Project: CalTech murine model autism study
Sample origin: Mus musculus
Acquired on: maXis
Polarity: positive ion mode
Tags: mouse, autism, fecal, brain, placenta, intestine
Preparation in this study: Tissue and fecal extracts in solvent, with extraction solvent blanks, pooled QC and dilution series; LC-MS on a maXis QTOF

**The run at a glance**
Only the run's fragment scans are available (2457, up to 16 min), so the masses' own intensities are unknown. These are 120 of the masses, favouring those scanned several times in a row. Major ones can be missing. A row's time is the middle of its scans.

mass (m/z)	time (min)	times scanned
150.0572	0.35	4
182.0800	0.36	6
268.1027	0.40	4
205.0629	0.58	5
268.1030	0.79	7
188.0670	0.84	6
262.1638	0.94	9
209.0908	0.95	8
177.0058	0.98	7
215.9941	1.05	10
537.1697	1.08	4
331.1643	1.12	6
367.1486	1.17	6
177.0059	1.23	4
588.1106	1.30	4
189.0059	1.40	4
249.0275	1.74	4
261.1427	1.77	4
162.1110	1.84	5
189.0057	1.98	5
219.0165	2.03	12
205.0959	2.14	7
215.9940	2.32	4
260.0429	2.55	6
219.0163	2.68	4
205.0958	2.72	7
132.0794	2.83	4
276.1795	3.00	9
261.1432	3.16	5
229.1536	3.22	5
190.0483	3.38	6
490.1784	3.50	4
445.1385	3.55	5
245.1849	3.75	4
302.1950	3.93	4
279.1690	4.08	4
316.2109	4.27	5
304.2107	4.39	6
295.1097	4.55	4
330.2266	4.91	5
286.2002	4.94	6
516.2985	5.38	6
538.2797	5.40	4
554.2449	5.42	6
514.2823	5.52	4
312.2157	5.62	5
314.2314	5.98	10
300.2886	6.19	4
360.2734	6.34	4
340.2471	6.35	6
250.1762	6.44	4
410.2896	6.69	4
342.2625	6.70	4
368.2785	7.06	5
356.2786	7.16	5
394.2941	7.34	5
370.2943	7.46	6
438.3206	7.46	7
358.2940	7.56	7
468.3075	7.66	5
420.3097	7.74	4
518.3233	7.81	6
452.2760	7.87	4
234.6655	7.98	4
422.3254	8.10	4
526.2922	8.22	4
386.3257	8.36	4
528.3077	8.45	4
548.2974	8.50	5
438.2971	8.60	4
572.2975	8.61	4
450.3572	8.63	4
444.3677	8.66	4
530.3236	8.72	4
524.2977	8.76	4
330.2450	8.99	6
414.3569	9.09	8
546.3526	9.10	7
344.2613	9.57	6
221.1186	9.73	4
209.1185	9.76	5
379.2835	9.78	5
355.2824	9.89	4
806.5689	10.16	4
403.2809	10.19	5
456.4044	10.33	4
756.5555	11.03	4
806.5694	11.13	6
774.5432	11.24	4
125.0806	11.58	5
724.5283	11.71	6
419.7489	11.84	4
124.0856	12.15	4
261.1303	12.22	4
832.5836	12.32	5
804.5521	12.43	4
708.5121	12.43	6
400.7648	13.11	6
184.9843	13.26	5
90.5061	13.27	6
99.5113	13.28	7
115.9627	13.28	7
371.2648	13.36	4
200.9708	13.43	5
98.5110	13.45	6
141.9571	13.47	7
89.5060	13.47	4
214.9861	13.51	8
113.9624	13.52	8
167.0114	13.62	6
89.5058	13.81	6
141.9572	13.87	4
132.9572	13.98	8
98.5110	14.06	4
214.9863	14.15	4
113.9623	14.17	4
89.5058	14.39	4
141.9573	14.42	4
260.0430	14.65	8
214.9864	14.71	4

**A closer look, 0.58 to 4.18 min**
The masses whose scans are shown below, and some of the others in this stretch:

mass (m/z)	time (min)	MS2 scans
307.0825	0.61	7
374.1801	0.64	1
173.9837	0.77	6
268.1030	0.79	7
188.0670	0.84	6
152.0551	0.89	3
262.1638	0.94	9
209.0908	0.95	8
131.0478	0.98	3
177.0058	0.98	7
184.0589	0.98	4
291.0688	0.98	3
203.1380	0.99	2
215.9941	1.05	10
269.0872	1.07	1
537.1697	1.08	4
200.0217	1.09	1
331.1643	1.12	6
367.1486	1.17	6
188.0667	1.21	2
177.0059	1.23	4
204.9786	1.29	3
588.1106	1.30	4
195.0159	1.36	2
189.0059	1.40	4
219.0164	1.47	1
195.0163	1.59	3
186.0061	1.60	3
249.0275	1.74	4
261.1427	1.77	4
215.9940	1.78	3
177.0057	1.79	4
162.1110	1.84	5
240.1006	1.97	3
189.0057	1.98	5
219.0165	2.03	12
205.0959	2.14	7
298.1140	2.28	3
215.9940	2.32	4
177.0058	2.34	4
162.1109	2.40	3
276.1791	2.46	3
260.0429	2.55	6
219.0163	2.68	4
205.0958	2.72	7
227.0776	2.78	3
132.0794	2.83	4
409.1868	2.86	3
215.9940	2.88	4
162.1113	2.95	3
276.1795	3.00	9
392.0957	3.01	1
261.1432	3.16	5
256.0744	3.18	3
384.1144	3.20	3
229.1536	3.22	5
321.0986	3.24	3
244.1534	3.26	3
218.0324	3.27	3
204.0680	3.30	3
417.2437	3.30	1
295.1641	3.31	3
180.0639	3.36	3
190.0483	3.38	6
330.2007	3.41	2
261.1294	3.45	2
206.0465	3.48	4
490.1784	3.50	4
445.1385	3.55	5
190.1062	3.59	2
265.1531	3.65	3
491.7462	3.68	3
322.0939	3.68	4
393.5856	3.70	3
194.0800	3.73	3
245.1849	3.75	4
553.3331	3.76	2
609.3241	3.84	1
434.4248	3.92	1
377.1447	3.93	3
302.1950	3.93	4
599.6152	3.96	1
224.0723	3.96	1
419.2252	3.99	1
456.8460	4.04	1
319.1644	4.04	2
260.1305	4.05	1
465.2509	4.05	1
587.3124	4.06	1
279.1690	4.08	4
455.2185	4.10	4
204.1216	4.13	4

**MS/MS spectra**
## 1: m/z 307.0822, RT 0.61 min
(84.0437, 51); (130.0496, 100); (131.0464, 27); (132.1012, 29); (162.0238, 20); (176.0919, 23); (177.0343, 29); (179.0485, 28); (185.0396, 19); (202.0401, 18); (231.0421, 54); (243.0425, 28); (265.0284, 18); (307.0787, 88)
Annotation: Fragments with one fitting formula: 84.0437 C4H6NO+.

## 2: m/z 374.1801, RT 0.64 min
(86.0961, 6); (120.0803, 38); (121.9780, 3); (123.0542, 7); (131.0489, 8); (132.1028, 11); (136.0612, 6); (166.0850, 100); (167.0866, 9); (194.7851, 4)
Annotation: Fragments with one fitting formula: 120.0803 C8H10N+, 86.0961 C5H12N+.

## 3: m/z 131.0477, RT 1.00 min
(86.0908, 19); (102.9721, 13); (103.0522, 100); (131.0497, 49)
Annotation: Ion formula probably C9H7O+. This scan alone may not settle the call.
Peaks:
103.0522 = C8H7+
131.0497 = C9H7O+ precursor

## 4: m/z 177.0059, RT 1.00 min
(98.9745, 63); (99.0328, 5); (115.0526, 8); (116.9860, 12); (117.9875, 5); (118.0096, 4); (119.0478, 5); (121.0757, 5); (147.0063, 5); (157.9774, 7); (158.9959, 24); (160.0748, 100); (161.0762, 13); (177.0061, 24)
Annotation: Likely inorganic or metal-containing ion. This scan alone may not settle the call.

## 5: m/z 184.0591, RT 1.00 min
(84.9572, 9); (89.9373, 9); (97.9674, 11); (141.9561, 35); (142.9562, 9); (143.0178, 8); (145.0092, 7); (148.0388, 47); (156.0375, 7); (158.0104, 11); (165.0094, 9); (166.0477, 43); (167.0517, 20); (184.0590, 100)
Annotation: Ion formula probably C8H10NO4+.

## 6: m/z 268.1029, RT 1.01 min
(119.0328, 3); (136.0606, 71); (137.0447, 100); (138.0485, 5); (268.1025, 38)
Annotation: [M+H]+ of C10H13N5O4, probably Adenosine, Nc1ncnc2c1ncn2C1OC(CO)C(O)C1O.
Possible structures for C10H13N5O4 [M+H]+ (probability):
Adenosine, Nc1ncnc2c1ncn2C1OC(CO)C(O)C1O: 0.80
other: 0.20
Peaks:
136.0606 = C5H6N5+ protonated adenine
137.0447 = C5H5N4O+
268.1025 = C10H14N5O4+ precursor

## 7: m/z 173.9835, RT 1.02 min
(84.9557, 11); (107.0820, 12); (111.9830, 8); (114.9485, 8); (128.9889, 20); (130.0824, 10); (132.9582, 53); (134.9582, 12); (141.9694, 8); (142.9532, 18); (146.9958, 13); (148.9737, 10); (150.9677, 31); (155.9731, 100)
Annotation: Likely inorganic or metal-containing ion.

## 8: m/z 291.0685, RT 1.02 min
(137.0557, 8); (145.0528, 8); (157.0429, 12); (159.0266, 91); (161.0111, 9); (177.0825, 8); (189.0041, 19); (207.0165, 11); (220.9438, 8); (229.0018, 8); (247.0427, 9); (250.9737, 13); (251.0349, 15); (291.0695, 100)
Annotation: [M+Na]+ of C10H12N4O5, probably Inosine, O=c1nc[nH]c2c1ncn2C1OC(CO)C(O)C1O. This ion alone may not settle the call.
Peaks:
159.0266 = C5H4N4NaO+
251.0349 = C7H8N4NaO5+
291.0695 = C10H12N4NaO5+ precursor

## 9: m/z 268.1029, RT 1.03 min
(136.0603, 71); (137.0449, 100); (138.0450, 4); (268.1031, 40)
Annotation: [M+H]+ of C10H13N5O4, probably Adenosine, Nc1ncnc2c1ncn2C1OC(CO)C(O)C1O.
Possible structures for C10H13N5O4 [M+H]+ (probability):
Adenosine, Nc1ncnc2c1ncn2C1OC(CO)C(O)C1O: 0.80
other: 0.20
Peaks:
136.0603 = C5H6N5+ protonated adenine
137.0449 = C5H5N4O+
268.1031 = C10H14N5O4+ precursor

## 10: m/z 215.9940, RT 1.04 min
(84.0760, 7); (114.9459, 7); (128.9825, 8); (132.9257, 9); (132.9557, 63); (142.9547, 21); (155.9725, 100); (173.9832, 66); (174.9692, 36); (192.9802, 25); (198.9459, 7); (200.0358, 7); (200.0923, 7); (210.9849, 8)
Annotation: Likely inorganic or metal-containing ion.

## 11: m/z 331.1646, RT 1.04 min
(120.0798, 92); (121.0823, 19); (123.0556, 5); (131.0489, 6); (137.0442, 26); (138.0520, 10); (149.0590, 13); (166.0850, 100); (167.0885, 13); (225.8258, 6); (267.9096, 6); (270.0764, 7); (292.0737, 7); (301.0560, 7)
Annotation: [2M+H]+ of C9H11NO2, probably Phenylalanine, NC(Cc1ccccc1)C(=O)O. This ion alone may not settle the call.
Peaks:
120.0798 = C8H10N+ phenylalanine immonium
123.0556 = C6H7N2O+
131.0489 = C9H7O+
149.0590 = C9H9O2+ from *C(Cc1ccccc1)C(=O)O
166.0850 = C9H12NO2+

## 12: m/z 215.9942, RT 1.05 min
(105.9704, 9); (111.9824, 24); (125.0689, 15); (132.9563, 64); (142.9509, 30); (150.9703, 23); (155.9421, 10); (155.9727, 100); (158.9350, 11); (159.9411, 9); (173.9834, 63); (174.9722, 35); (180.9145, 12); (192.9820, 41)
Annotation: Likely inorganic or metal-containing ion.

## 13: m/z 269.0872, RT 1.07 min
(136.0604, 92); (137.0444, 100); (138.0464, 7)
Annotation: Appears at about the same time as scan 8, and the two masses fit one molecule, C10H12N4O5, as [M+Na]+ there and [M+H]+ here. Best structure, with high confidence: Inosine, O=c1nc[nH]c2c1ncn2C1OC(CO)C(O)C1O (C10H12N4O5, [M+H]+).
Possible structures for C10H12N4O5 [M+H]+ (probability):
Inosine, O=c1nc[nH]c2c1ncn2C1OC(CO)C(O)C1O: 0.91
other: 0.09
Peaks:
136.0604 = C4H10NO4+
137.0444 = C5H5N4O+ from *n1cnc2c(=O)nc[nH]c21

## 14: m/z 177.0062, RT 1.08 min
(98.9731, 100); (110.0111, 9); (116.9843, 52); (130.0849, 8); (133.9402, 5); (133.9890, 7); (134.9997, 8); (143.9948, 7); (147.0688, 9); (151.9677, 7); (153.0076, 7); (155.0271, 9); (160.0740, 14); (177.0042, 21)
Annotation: Likely inorganic or metal-containing ion.

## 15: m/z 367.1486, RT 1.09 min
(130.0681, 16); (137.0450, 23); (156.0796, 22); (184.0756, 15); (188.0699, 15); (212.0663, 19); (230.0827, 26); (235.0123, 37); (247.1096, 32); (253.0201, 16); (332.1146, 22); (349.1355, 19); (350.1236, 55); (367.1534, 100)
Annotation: Precursor loses H2O to 349.1355. Fragments with one fitting formula: 156.0796 C11H10N+.

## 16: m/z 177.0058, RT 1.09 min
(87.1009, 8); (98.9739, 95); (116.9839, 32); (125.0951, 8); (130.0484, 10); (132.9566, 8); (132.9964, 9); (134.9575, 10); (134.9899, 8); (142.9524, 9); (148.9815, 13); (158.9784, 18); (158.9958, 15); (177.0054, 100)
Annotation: Likely inorganic or metal-containing ion. This scan alone may not settle the call.

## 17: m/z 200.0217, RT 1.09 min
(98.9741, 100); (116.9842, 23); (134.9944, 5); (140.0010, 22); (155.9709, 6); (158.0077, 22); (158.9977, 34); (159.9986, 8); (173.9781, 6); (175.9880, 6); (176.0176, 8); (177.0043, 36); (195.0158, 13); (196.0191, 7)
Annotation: Probably not a sample metabolite as such: calcium adduct ion, CaC6H10NO4+.

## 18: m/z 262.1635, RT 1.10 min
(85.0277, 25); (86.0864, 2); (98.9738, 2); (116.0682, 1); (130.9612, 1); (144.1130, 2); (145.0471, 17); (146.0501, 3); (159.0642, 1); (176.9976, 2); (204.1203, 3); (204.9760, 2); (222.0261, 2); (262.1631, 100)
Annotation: C12H24NO5+; most likely C12H23NO5 as [M+H]+. No structure assigned. This scan alone may not settle the call.
Peaks:
85.0277 = C4H5O2+
145.0471 = C6H9O4+
159.0642 = C7H11O4+
204.1203 = C9H18NO4+
262.1631 = C12H24NO5+ precursor

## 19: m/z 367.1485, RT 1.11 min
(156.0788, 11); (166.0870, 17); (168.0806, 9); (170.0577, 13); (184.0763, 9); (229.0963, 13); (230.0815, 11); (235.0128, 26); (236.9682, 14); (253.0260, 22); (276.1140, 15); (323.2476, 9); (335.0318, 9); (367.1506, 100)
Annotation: No confident match or formula.

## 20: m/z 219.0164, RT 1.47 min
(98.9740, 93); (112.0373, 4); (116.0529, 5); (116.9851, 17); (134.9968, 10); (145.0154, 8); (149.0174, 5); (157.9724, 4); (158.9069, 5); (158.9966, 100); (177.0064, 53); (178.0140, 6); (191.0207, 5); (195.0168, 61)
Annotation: Likely metal adduct ion.

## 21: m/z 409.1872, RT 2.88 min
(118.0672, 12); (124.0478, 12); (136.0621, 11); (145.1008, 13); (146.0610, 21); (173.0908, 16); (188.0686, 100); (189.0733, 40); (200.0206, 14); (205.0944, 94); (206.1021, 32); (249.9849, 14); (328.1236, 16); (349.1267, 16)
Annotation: Ion formula probably C22H25N4O4+.
Peaks:
145.1008 = C11H13+
173.0908 = C7H13N2O3+
188.0686 = C11H10NO2+
205.0944 = C11H13N2O2+
349.1267 = C19H17N4O3+

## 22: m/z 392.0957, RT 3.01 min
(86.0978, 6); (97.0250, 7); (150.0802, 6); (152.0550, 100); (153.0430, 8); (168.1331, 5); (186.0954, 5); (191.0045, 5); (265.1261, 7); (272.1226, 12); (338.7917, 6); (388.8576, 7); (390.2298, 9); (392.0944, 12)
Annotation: Ion formula probably C12H19N5O8P+.
Possible structures for C12H18N5O8P [M+H]+ (probability):
CCOP(=O)(O)OC1C(CO)OC(n2cnc3c(=O)[nH]c(N)nc32)C1O: 0.05
COC1C(COP(=O)(O)OC)OC(n2cnc3c(=O)[nH]c(N)nc32)C1O: 0.05
Nc1nc2c(ncn2C2OC(COCCP(=O)(O)O)C(O)C2O)c(=O)[nH]1: 0.04
other: 0.86
Peaks:
272.1226 = C11H18N3O5+
392.0944 = C12H19N5O8P+ precursor

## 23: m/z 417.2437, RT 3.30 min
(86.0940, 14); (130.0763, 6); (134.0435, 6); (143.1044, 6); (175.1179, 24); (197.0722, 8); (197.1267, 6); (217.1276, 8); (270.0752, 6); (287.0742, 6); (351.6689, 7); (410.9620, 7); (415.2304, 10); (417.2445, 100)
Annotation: Unassigned.

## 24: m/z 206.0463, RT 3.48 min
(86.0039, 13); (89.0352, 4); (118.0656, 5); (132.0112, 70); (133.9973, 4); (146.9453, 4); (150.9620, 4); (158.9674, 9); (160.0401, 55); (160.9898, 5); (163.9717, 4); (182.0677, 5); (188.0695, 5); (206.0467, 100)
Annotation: C7H12NO4S+; most likely C7H11NO4S as [M+H]+. No structure assigned.
Possible structures for C7H11NO4S [M+H]+ (probability):
2-ethoxycarbonyl-1,3-thiazolidine-4-carboxylic acid, CCOC(=O)C1NC(C(=O)O)CS1: 0.18
CC(C(=O)O)C1NC(C(=O)O)CS1 (in silico): 0.09
other: 0.73
Peaks:
86.0039 = C3H4NS+
132.0112 = C4H6NO2S+
160.9898 = C5H5O4S+
206.0467 = C7H12NO4S+ precursor

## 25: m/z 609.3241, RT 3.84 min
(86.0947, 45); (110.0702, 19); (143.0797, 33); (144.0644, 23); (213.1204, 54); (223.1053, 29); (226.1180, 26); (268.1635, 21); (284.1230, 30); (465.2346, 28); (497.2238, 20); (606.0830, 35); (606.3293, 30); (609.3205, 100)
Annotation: Fragments with one fitting formula: 144.0644 C6H10NO3+, 86.0947 C5H12N+.

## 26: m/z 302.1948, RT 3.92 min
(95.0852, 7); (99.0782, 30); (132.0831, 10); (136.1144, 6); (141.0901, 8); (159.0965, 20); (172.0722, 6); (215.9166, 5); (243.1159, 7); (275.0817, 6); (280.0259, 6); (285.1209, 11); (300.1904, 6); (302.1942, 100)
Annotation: Ion formula probably C15H28NO5+.

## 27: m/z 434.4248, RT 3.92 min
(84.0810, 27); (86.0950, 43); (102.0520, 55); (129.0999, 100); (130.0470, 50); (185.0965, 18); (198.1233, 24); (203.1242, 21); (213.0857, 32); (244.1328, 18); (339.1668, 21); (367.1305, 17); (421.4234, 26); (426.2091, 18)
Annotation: Fragments with one fitting formula: 86.0950 C5H12N+, 84.0810 C5H10N+.

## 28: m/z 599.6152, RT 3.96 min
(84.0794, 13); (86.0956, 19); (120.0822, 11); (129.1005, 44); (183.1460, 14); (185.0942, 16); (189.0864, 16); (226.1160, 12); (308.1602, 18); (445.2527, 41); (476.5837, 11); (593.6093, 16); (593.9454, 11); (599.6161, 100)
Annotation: Fragments with one fitting formula: 86.0956 C5H12N+, 84.0794 C5H10N+.

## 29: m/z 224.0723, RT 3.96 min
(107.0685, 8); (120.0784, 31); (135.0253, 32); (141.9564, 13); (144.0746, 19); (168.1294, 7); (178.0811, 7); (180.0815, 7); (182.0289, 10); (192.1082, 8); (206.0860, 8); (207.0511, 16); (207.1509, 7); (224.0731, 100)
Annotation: Ion formula probably C11H14NO2S+. This scan alone may not settle the call.

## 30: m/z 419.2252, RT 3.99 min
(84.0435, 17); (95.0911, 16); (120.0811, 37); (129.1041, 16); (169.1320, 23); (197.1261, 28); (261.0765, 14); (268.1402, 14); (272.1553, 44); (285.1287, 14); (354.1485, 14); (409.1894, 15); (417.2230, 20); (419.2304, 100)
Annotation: Fragments with one fitting formula: 120.0811 C8H10N+, 84.0435 C4H6NO+.

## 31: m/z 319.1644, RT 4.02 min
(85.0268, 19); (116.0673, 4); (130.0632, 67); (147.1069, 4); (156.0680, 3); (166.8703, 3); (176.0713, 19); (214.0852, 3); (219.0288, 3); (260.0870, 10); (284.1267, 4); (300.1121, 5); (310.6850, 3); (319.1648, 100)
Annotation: [M+H]+ of C17H22N2O4; best candidate, uncertain: C[N+](C)(C)CC(CC(=O)[O-])OC(=O)Cc1c[nH]c2ccccc12.
Possible structures for C17H22N2O4 [M+H]+ (probability):
C[N+](C)(C)CC(CC(=O)[O-])OC(=O)Cc1c[nH]c2ccccc12: 0.58
other: 0.42
Peaks:
85.0268 = C4H5O2+
130.0632 = C9H8N+
214.0852 = C13H12NO2+
284.1267 = C17H18NO3+
319.1648 = C17H23N2O4+ precursor

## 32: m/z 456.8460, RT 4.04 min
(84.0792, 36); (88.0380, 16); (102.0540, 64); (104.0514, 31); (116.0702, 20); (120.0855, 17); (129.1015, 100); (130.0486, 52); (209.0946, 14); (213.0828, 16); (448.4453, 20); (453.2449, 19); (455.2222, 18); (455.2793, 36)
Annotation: Fragments with one fitting formula: 130.0486 C5H8NO3+, 116.0702 C5H10NO2+, 102.0540 C4H8NO2+, 88.0380 C3H6NO2+, 84.0792 C5H10N+.

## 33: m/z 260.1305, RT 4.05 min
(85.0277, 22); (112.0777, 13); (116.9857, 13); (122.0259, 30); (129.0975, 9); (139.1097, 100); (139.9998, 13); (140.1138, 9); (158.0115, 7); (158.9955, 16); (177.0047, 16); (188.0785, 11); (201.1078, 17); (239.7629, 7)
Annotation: C12H22NO3S+; most likely C12H21NO3S as [M+H]+. No structure assigned.
Peaks:
85.0277 = C4H5O2+
122.0259 = C3H8NO2S+
139.1097 = C9H15O+

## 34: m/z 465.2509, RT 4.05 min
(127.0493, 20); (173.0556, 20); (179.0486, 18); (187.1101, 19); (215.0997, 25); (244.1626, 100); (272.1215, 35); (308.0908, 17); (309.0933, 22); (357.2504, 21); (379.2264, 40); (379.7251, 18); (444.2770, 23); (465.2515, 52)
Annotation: Not annotated.

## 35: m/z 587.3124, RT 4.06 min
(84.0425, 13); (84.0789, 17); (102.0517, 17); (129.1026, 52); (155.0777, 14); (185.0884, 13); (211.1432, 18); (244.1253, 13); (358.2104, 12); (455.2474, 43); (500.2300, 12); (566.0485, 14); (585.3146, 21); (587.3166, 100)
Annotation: Fragments with one fitting formula: 84.0789 C5H10N+.

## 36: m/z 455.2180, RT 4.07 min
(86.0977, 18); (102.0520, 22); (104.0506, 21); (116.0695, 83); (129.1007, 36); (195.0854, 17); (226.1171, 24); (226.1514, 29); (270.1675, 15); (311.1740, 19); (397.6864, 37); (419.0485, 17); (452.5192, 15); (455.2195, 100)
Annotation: Fragments with one fitting formula: 116.0695 C5H10NO2+.

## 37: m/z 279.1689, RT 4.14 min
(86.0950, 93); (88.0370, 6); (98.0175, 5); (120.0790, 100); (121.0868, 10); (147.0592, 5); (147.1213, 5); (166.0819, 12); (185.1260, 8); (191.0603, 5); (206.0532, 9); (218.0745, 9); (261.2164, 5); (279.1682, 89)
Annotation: Tentatively H-Ile-Phe, CCC(C)C(N)C(=O)NC(Cc1ccccc1)C(=O)O or a related isomer (C15H22N2O3, [M+H]+).
Peaks:
86.0950 = C5H12N+
120.0790 = C8H10N+
185.1260 = C9H17N2O2+
279.1682 = C15H23N2O3+ precursor

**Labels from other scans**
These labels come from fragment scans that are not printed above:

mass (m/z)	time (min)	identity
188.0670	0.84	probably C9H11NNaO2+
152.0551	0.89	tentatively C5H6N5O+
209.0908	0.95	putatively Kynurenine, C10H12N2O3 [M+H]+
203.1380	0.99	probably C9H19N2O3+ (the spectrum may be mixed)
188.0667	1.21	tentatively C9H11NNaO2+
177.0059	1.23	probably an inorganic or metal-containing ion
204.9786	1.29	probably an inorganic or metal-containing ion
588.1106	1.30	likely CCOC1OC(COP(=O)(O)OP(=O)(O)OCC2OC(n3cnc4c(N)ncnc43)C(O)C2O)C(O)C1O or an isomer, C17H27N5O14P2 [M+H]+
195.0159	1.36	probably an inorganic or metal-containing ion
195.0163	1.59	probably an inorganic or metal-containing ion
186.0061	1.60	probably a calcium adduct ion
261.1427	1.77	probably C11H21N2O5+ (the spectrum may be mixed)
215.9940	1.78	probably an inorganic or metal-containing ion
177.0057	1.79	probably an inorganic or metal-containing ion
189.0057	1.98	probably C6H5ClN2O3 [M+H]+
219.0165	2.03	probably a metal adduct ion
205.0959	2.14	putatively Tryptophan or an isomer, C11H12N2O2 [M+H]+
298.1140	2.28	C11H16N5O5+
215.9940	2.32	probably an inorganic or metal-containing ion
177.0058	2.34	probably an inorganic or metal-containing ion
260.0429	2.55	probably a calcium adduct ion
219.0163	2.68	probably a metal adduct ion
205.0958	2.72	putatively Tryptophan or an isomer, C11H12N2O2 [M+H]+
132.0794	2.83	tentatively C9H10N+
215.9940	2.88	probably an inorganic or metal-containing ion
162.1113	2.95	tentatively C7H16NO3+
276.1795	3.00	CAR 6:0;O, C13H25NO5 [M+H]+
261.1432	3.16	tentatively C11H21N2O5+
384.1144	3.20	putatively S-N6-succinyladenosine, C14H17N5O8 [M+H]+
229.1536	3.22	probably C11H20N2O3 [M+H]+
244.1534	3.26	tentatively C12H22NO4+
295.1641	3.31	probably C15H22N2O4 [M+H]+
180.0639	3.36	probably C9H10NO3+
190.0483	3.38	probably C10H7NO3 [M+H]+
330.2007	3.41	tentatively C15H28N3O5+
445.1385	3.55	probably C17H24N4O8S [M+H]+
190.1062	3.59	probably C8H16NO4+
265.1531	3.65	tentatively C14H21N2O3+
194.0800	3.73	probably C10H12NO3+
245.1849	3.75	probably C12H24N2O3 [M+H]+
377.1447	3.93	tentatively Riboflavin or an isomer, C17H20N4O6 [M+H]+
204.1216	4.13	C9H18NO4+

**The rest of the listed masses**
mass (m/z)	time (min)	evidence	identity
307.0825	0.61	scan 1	unassigned
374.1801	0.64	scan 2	unassigned
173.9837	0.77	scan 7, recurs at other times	probably an inorganic or metal-containing ion (perhaps background, or a peak's tail)
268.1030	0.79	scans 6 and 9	likely Adenosine, C10H13N5O4 [M+H]+
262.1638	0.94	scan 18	probably C12H23NO5 [M+H]+
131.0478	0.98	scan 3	tentatively C9H7O+
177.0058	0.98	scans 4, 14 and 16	probably an inorganic or metal-containing ion
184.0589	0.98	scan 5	tentatively C8H10NO4+
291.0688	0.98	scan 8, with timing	probably [M+Na]+ of the molecule that gives 269.0872 (Inosine)
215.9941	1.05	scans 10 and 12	probably an inorganic or metal-containing ion
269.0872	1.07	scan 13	Inosine, C10H12N4O5 [M+H]+
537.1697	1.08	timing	probably [2M+H]+ of the molecule that gives 269.0872 (Inosine)
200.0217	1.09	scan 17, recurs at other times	probably a calcium adduct ion (perhaps background, or a peak's tail)
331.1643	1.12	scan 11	likely Phenylalanine, C9H11NO2 [2M+H]+
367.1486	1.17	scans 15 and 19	unassigned
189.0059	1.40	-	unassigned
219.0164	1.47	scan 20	probably a metal adduct ion
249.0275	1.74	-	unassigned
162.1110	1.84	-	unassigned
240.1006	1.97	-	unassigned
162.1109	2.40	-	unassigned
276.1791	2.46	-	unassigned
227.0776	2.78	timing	probably [M+Na]+ of the molecule that gives 205.0958 (putatively Tryptophan or an isomer)
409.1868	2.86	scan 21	tentatively C22H25N4O4+
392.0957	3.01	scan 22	tentatively C12H19N5O8P+
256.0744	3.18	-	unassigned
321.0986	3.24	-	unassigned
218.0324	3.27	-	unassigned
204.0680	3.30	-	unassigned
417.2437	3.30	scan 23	unassigned
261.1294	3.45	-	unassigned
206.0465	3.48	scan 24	probably C7H11NO4S [M+H]+
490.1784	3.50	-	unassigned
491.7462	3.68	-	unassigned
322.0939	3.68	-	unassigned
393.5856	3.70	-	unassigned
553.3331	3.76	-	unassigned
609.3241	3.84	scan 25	unassigned
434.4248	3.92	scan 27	unassigned
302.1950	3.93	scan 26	tentatively C15H28NO5+
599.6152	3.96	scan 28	unassigned
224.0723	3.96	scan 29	tentatively C11H14NO2S+
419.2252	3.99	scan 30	unassigned
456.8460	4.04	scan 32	unassigned
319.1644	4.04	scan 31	tentatively C[N+](C)(C)CC(CC(=O)[O-])OC(=O)Cc1c[nH]c2ccccc12, C17H22N2O4 [M+H]+
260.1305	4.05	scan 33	probably C12H21NO3S [M+H]+
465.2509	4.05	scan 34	unassigned
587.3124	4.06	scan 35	unassigned
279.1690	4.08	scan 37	tentatively H-Ile-Phe or an isomer, C15H22N2O3 [M+H]+
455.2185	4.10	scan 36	unassigned

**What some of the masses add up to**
- At 1.07 min, 3 masses probably come from one molecule, Inosine (C10H12N4O5): 269.0872 [M+H]+, 291.0688 [M+Na]+ and 537.1697 [2M+H]+.
- At 2.72 min, 2 masses probably come from one molecule, putatively Tryptophan or an isomer (C11H12N2O2): 205.0958 [M+H]+ and 227.0776 [M+Na]+.